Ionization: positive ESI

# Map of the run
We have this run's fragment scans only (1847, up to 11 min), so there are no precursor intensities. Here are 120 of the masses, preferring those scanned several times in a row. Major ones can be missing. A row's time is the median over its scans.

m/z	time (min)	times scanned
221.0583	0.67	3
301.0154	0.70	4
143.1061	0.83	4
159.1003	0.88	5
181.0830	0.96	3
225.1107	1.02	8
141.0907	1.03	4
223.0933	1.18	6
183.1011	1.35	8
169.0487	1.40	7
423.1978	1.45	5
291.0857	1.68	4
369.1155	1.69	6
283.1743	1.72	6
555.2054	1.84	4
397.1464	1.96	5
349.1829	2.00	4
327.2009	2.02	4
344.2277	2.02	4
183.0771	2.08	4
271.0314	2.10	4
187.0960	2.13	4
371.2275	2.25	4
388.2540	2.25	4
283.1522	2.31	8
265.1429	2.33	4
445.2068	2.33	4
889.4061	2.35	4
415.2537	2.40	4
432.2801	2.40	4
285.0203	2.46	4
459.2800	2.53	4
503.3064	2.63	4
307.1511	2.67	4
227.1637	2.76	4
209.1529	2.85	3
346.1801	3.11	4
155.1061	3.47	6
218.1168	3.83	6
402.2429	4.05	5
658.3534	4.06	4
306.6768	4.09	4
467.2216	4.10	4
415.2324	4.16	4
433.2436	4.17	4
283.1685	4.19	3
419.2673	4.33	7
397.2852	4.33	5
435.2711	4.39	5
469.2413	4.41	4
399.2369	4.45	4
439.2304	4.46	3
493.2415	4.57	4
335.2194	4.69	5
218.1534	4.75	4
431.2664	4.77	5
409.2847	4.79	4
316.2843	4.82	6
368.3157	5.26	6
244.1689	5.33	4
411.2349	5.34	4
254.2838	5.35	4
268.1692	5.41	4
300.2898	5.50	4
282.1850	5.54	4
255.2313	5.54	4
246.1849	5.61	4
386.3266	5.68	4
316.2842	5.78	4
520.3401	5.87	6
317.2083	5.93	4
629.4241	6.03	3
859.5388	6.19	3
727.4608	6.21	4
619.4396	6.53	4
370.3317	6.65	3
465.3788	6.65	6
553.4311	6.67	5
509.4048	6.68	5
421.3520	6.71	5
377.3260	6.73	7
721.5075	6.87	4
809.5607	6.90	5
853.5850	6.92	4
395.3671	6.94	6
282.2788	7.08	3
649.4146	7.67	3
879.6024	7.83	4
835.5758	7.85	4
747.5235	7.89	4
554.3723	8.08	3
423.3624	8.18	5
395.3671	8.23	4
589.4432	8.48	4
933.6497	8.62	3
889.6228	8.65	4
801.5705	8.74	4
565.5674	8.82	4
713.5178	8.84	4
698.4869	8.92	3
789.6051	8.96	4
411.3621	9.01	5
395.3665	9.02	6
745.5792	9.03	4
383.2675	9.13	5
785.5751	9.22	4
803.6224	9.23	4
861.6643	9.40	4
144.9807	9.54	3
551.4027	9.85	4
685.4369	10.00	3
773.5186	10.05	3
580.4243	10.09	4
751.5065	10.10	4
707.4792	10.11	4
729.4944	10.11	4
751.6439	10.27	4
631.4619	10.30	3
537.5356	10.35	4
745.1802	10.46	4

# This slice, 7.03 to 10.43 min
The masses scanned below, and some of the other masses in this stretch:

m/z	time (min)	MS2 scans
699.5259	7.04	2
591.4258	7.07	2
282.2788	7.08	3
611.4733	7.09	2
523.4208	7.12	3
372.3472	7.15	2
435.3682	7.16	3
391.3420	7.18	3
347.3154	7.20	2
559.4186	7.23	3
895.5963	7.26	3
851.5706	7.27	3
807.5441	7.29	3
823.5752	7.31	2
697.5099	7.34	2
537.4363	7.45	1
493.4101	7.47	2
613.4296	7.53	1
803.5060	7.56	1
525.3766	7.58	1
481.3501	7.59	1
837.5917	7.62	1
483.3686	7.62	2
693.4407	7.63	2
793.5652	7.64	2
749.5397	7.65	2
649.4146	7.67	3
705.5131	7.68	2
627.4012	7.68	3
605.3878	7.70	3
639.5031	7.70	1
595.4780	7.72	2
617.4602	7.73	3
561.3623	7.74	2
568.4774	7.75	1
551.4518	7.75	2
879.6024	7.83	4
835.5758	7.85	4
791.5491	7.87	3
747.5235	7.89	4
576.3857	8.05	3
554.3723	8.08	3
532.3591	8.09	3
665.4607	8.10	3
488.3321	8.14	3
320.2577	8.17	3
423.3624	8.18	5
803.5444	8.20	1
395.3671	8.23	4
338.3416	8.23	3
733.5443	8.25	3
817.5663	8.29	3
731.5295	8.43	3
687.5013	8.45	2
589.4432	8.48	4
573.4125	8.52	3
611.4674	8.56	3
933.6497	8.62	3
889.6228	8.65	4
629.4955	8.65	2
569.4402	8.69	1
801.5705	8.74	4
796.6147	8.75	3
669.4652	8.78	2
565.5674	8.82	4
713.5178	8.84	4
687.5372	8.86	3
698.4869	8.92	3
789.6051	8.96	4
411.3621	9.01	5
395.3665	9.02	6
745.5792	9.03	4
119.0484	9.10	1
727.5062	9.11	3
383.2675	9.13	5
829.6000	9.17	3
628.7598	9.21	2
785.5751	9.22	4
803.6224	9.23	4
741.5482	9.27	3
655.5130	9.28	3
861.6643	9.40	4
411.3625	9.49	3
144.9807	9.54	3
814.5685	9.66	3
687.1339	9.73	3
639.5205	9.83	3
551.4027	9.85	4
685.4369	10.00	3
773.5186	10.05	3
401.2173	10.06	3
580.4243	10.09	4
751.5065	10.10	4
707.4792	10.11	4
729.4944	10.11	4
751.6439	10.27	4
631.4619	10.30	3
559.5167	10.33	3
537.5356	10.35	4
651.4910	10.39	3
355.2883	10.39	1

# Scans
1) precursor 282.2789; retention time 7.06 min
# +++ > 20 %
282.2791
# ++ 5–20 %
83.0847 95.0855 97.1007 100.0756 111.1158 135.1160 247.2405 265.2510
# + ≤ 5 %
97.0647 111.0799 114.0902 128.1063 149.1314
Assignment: Tentatively the lipid FA 18:1 amide (C18H35NO, [M+H]+).
Assigned peaks: m/z 83.0847 C6H11+ | m/z 95.0855 C7H11+ | m/z 97.0647 C6H9O+ | m/z 97.1007 C7H13+ | m/z 100.0756 C5H10NO+ | m/z 111.0799 C7H11O+ | m/z 111.1158 C8H15+ | m/z 114.0902 C6H12NO+ | m/z 128.1063 C7H14NO+ | m/z 135.1160 C10H15+ | m/z 149.1314 C11H17+ | m/z 247.2405 C18H31+ (loss of H2O + NH3) | m/z 265.2510 C18H33O+ (loss of NH3) | m/z 282.2791 C18H36NO+ (precursor)

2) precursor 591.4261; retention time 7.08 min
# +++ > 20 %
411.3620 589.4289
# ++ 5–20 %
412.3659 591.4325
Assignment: C35H59O7+; most likely C35H58O7 as [M+H]+. No structure assigned. Some main peaks are unassigned, so the spectrum may be mixed.

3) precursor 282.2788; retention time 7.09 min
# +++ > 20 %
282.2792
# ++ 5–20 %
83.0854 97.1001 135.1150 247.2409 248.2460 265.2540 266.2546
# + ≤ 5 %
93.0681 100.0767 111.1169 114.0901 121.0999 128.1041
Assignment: Composition C18H36NO+; not identified further.
Assigned peaks: m/z 83.0854 C6H11+ | m/z 97.1001 C7H13+ | m/z 111.1169 C8H15+ | m/z 114.0901 C6H12NO+ | m/z 121.0999 C9H13+ | m/z 247.2409 C18H31+ (loss of H2O + NH3) | m/z 282.2792 C18H36NO+ (precursor)

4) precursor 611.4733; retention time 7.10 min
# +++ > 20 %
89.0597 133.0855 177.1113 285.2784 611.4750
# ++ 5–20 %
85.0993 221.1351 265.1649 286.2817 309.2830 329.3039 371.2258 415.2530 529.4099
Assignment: Small ions: 133.0855 C6H13O3+, 89.0597 C4H9O2+. Possible markers: 133.0855 (polyethylene glycol unit), 89.0597 (polyethylene glycol unit).

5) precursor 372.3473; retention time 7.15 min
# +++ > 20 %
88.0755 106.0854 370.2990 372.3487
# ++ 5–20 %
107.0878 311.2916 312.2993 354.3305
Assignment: Small ions: 106.0854 C4H12NO2+, 88.0755 C4H10NO+.

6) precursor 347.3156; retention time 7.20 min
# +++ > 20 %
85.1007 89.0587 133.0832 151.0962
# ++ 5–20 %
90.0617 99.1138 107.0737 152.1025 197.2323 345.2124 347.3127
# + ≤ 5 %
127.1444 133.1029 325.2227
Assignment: C20H43O4+; most likely C20H42O4 as [M+H]+. No structure assigned. A better scan would help confirm this.
Assigned peaks: m/z 85.1007 C6H13+ | m/z 151.0962 C6H15O4+ | m/z 347.3127 C20H43O4+ (precursor)
Chance of each structure for C20H42O4 [M+H]+: 2-[2-(2-tetradecoxyethoxy)ethoxy]ethanol, CCCCCCCCCCCCCCOCCOCCOCCO, p=34% | 2-[2-(2-tetradecan-5-yloxyethoxy)ethoxy]ethanol, CCCCCCCCCC(CCCC)OCCOCCOCCO, p=3% | not listed, p=63%

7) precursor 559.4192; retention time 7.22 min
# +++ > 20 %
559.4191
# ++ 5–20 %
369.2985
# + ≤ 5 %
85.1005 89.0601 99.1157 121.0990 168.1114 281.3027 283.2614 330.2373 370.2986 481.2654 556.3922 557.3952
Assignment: Ion formula probably C29H60NaO8+. A better scan would help confirm this.

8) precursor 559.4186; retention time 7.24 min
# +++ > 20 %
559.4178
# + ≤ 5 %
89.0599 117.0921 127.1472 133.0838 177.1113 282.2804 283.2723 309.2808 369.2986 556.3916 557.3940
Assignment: Ion formula probably C29H60NaO8+. A better scan would help confirm this.

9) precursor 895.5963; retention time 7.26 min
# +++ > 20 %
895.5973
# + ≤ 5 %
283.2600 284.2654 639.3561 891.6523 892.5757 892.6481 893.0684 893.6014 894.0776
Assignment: Ion formula probably C44H88NaO16+. This ion alone may not settle the call.

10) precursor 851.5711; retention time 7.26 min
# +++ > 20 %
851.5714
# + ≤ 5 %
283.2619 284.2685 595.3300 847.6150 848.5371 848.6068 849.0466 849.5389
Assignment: Ion formula probably C42H84NaO15+. This ion alone may not settle the call.

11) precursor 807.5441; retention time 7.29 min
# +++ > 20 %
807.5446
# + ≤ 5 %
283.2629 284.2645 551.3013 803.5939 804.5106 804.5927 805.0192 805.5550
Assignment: Ion formula probably C40H80NaO14+. This ion alone may not settle the call.

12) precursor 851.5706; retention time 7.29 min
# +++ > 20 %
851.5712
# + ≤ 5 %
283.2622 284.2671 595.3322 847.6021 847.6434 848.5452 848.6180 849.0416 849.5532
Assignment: Ion formula probably C42H84NaO15+. This ion alone may not settle the call.

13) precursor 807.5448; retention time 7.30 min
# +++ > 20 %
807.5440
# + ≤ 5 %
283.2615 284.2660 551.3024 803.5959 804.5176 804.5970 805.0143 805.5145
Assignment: Ion formula probably C40H80NaO14+. This ion alone may not settle the call.

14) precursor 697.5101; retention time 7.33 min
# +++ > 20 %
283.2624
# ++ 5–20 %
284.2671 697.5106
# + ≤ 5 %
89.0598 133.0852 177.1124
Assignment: [M+H]+ of C36H72O12; a weak lead is CCCCCCCCCCCCCCCC(=O)OCCOCCOCCOCCOCCOCCOCCOCCOCCOCCO or something close to it.
Assigned peaks: m/z 89.0598 C4H9O2+ | m/z 133.0852 C6H13O3+ | m/z 177.1124 C8H17O4+ | m/z 283.2624 C18H35O2+ | m/z 697.5106 C36H73O12+ (precursor)

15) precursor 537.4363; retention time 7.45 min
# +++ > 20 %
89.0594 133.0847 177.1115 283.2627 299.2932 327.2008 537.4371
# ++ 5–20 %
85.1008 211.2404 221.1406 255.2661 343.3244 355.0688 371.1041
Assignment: C29H61O8+; most likely C29H60O8 as [M+H]+. No structure assigned.
Assigned peaks: m/z 85.1008 C6H13+ | m/z 211.2404 C15H31+ | m/z 255.2661 C17H35O+ | m/z 283.2627 C18H35O2+ | m/z 299.2932 C19H39O2+ | m/z 327.2008 C14H31O8+ | m/z 537.4371 C29H61O8+ (precursor)
Chance of each structure for C29H60O8 [M+H]+: CCCCCCCCCCCCCCCOCCOCCOCCOCCOCCOCCOCCO, p=37% | CC(C)CCCC(C)CCCC(C)CCOCCOCCOCCOCCOCCOCCOCCO, p=3% | not listed, p=60%

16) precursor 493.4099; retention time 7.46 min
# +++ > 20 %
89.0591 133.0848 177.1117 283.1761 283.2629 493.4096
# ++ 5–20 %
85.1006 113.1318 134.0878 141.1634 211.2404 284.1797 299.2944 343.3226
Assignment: C27H57O7+; most likely C27H56O7 as [M+H]+. No structure assigned.
Assigned peaks: m/z 85.1006 C6H13+ | m/z 113.1318 C8H17+ | m/z 141.1634 C10H21+ | m/z 211.2404 C15H31+ | m/z 299.2944 C19H39O2+ | m/z 493.4096 C27H57O7+ (precursor)
Chance of each structure for C27H56O7 [M+H]+: CCCCCCCCCCCCCCCOCCOCCOCCOCCOCCOCCO, p=45% | not listed, p=55%

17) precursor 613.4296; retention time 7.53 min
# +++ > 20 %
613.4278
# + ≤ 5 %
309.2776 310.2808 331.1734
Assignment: Ion formula probably C32H62NaO9+. A better scan would help confirm this.
Assigned peaks: m/z 309.2776 C20H37O2+ | m/z 331.1734 C16H27O7+ | m/z 613.4278 C32H62NaO9+ (precursor)

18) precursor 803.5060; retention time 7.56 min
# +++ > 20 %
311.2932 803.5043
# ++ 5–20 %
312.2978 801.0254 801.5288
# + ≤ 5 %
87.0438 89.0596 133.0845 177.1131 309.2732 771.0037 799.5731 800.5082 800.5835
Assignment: Small ions: 89.0596 C4H9O2+, 87.0438 C4H7O2+.

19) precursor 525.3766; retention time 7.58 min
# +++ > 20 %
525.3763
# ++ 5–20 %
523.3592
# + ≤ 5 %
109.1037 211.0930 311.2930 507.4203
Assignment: Ion formula probably C28H54NaO7+. A better scan would help confirm this.

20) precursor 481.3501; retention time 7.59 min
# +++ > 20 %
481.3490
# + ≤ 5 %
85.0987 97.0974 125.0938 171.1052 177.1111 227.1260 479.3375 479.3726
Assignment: Ion formula probably C26H50NaO6+. This ion alone may not settle the call.

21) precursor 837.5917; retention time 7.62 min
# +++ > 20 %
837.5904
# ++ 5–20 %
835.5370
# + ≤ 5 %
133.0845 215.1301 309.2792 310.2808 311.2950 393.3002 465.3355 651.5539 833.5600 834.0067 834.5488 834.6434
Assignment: Ion formula probably C42H86NaO14+. This ion alone may not settle the call.

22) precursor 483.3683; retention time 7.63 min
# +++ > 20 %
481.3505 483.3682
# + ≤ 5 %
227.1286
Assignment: Ion formula probably C28H51O6+. A better scan would help confirm this.

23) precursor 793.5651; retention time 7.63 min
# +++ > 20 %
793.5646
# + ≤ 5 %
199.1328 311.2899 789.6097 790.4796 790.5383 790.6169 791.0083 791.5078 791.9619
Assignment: Ion formula probably C40H82NaO13+. This ion alone may not settle the call.

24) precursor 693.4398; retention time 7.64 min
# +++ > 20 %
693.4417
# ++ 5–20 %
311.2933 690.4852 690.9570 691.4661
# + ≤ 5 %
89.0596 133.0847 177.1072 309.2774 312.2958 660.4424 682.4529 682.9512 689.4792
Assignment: Small ions: 89.0596 C4H9O2+. Possible markers: 89.0596 (polyethylene glycol unit).

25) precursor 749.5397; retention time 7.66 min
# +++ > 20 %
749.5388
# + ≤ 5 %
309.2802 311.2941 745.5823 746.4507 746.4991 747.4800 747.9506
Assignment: Ion formula probably C38H78NaO12+. This ion alone may not settle the call.

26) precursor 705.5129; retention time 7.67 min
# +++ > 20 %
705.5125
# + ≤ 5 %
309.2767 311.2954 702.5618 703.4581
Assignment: Ion formula probably C36H74NaO11+. This ion alone may not settle the call.

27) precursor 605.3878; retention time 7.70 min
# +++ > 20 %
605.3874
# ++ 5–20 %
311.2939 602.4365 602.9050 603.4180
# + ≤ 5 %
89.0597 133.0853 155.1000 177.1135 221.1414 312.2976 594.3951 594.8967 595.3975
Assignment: Small ions: 133.0853 C6H13O3+, 89.0597 C4H9O2+. Possible markers: 133.0853 (polyethylene glycol unit).

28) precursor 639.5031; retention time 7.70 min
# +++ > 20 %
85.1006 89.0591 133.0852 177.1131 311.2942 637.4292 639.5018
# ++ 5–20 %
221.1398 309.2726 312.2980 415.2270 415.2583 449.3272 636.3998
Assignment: C34H71O10+; most likely C34H70O10 as [M+H]+. No structure assigned.

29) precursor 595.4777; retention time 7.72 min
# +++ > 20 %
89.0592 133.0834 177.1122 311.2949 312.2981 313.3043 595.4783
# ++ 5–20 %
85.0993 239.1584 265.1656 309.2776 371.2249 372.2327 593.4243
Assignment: C32H67O9+; most likely C32H66O9 as [M+H]+. No structure assigned.

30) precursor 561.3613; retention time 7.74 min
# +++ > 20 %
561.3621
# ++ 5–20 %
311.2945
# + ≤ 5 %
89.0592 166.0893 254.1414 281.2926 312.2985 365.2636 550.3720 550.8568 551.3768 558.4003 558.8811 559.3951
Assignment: Small ions: 89.0592 C4H9O2+. Possible markers: 89.0592 (polyethylene glycol unit).

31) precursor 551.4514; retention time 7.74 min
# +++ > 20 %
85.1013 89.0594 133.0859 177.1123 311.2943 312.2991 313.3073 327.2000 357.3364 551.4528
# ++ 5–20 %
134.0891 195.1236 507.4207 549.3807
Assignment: C30H63O8+; most likely C30H62O8 as [M+H]+. No structure assigned. A better scan would help confirm this.
Assigned peaks: m/z 85.1013 C6H13+ | m/z 313.3073 C20H41O2+ | m/z 327.2000 C14H31O8+ | m/z 357.3364 C22H45O3+ | m/z 551.4528 C30H63O8+ (precursor)
Chance of each structure for C30H62O8 [M+H]+: CCCCCCCCCCCCCCCCOCCOCCOCCOCCOCCOCCOCCO, p=28% | not listed, p=72%

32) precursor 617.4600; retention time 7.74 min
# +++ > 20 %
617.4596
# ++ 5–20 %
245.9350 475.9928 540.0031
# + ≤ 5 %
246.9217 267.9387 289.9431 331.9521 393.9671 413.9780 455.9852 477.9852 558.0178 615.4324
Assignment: Comes out with scan 29, and together they fit one molecule, C32H66O9, as [M+H]+ there and [M+Na]+ here. That would make the ion C32H66NaO9+.

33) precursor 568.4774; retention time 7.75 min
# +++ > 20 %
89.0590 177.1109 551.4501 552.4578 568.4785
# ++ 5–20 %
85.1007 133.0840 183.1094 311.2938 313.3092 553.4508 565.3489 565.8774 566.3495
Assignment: Appears at about the same time as scan 31, and the two masses fit one molecule, C30H62O8, as [M+H]+ there and [M+NH4]+ here. That would make the ion C30H66NO8+.
Assigned peaks: m/z 85.1007 C6H13+ | m/z 311.2938 C20H39O2+ | m/z 551.4501 C30H63O8+ (loss of NH3) | m/z 568.4785 C30H66NO8+ (precursor)

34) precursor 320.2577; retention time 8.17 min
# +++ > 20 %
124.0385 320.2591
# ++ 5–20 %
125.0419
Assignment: Composition C20H34NO2+; not identified further.
Assigned peaks: m/z 124.0385 C6H6NO2+ | m/z 320.2591 C20H34NO2+ (precursor)

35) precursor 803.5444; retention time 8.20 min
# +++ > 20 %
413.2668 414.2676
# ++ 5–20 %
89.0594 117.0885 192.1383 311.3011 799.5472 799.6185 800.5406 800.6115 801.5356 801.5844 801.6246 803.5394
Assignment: Ion formula probably C48H76NaO8+.
Assigned peaks: m/z 413.2668 C26H37O4+ | m/z 803.5394 C48H76NaO8+ (precursor)

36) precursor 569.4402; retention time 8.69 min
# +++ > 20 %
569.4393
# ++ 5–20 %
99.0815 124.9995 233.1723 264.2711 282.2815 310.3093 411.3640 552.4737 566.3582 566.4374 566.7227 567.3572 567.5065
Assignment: No confident match or formula.

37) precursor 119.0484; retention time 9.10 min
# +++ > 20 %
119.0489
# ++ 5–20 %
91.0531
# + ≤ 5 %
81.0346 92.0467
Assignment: Ion formula probably C8H7O+.
Assigned peaks: m/z 91.0531 C7H7+ (loss of CO) | m/z 119.0489 C8H7O+ (precursor)
Chance of each structure for C8H6O [M+H]+: Benzofuran, c1ccc2occc2c1, p=24% | not listed, p=76%

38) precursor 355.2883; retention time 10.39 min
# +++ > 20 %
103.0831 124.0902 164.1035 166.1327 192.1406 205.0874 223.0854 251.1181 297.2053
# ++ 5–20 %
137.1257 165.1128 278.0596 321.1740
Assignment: Small ions: 166.1327 C9H16N3+.

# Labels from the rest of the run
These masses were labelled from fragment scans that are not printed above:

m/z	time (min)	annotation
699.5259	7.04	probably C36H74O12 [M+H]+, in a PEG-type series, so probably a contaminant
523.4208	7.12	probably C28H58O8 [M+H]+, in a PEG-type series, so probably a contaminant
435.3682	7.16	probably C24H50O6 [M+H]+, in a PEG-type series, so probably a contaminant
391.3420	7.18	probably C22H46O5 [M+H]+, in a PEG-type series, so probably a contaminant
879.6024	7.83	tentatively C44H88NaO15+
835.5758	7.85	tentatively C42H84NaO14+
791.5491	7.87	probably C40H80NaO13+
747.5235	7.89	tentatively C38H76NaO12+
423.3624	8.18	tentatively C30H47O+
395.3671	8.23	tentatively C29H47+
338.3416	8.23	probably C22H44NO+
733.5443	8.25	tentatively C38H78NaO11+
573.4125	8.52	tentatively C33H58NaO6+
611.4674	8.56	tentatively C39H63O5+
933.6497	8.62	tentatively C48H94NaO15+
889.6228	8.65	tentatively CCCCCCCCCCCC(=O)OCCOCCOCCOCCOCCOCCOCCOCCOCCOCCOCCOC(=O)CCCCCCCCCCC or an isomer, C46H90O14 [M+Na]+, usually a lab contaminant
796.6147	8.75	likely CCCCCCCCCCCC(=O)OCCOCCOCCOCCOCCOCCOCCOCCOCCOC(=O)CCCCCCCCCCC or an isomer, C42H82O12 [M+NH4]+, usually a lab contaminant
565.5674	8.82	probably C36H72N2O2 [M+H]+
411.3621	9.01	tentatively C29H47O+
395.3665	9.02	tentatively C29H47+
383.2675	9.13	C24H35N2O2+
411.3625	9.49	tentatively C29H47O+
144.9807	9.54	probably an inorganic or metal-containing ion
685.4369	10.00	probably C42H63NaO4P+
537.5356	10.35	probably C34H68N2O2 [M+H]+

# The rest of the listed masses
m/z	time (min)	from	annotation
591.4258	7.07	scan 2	probably C35H58O7 [M+H]+ (the spectrum may be mixed)
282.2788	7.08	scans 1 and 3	tentatively FA 18:1 amide, C18H35NO [M+H]+, usually a lab contaminant
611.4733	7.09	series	probably an ethoxylated polymer, one of a series 44.026 Da apart in neutral mass
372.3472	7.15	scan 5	unknown
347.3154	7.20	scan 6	probably C20H42O4 [M+H]+, in a PEG-type series, so probably a contaminant
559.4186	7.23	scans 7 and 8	tentatively C29H60NaO8+
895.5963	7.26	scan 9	tentatively C44H88NaO16+
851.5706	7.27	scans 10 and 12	tentatively C42H84NaO15+
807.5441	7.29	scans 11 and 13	tentatively C40H80NaO14+
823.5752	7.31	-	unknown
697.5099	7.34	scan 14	tentatively CCCCCCCCCCCCCCCC(=O)OCCOCCOCCOCCOCCOCCOCCOCCOCCOCCO or an isomer, C36H72O12 [M+H]+, usually a lab contaminant
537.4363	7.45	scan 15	probably C29H60O8 [M+H]+, in a PEG-type series, so probably a contaminant
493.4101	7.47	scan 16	probably C27H56O7 [M+H]+, in a PEG-type series, so probably a contaminant
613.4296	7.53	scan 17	tentatively C32H62NaO9+
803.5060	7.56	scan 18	unknown
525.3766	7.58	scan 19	tentatively C28H54NaO7+
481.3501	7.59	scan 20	tentatively C26H50NaO6+
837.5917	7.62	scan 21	tentatively C42H86NaO14+
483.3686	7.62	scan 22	tentatively C28H51O6+
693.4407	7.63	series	probably an ethoxylated polymer, one of a series 44.026 Da apart in neutral mass
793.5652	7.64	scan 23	tentatively C40H82NaO13+
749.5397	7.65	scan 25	tentatively C38H78NaO12+
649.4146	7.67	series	probably an ethoxylated polymer, one of a series 44.026 Da apart in neutral mass
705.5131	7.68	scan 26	tentatively C36H74NaO11+
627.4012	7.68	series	probably an ethoxylated polymer, one of a series 44.026 Da apart in neutral mass
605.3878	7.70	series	probably an ethoxylated polymer, one of a series 44.026 Da apart in neutral mass
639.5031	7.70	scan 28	probably C34H70O10 [M+H]+, in a PEG-type series, so probably a contaminant
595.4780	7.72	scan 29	probably C32H66O9 [M+H]+, in a PEG-type series, so probably a contaminant
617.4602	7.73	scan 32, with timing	probably [M+Na]+ of the molecule that gives 595.4780 (C32H66O9), in a PEG-type series, so probably a contaminant
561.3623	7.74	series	probably an ethoxylated polymer, one of a series 44.026 Da apart in neutral mass
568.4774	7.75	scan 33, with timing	probably [M+NH4]+ of the molecule that gives 551.4518 (C30H62O8), in a PEG-type series, so probably a contaminant
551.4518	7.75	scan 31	probably C30H62O8 [M+H]+, in a PEG-type series, so probably a contaminant
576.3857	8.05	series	probably an ethoxylated polymer, one of a series 44.026 Da apart in neutral mass
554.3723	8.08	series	probably an ethoxylated polymer, one of a series 44.026 Da apart in neutral mass
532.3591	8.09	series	probably an ethoxylated polymer, one of a series 44.026 Da apart in neutral mass
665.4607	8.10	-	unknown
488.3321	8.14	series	probably an ethoxylated polymer, one of a series 44.026 Da apart in neutral mass
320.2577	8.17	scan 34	C20H34NO2+
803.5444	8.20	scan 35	tentatively C48H76NaO8+
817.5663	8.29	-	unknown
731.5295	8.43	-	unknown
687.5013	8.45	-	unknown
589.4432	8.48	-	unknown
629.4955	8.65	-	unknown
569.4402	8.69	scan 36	unknown
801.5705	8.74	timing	probably [M+Na]+ of the molecule that gives 796.6147 (C42H82O12), usually a lab contaminant
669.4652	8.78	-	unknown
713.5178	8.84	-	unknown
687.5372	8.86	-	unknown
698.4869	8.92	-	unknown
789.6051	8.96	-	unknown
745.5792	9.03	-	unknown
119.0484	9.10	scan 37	tentatively C8H7O+
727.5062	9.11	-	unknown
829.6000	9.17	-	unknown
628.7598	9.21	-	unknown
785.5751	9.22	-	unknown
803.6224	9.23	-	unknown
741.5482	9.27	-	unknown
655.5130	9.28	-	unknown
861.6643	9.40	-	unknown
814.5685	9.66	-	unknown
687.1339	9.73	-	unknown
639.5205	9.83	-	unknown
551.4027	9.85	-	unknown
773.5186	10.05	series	probably an ethoxylated polymer, one of a series 44.026 Da apart in neutral mass
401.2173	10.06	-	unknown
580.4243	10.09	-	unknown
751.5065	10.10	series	probably an ethoxylated polymer, one of a series 44.026 Da apart in neutral mass
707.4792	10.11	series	probably an ethoxylated polymer, one of a series 44.026 Da apart in neutral mass
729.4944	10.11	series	probably an ethoxylated polymer, one of a series 44.026 Da apart in neutral mass
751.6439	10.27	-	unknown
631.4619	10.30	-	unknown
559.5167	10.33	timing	probably [M+Na]+ of the molecule that gives 537.5356 (C34H68N2O2)
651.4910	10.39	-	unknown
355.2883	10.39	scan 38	unknown

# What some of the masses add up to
- At 7.72 min, 2 masses probably come from one molecule, C32H66O9, in a PEG-type series, so probably a contaminant: 595.4780 [M+H]+ and 617.4602 [M+Na]+.
- At 7.75 min, 2 masses probably come from one molecule, C30H62O8, in a PEG-type series, so probably a contaminant: 551.4518 [M+H]+ and 568.4774 [M+NH4]+.
- At 8.75 min, 2 masses probably come from one molecule, likely CCCCCCCCCCCC(=O)OCCOCCOCCOCCOCCOCCOCCOCCOCCOC(=O)CCCCCCCCCCC or an isomer (C42H82O12), usually a lab contaminant: 796.6147 [M+NH4]+ and 801.5705 [M+Na]+.
- At 10.35 min, 2 masses probably come from one molecule, C34H68N2O2: 537.5356 [M+H]+ and 559.5167 [M+Na]+.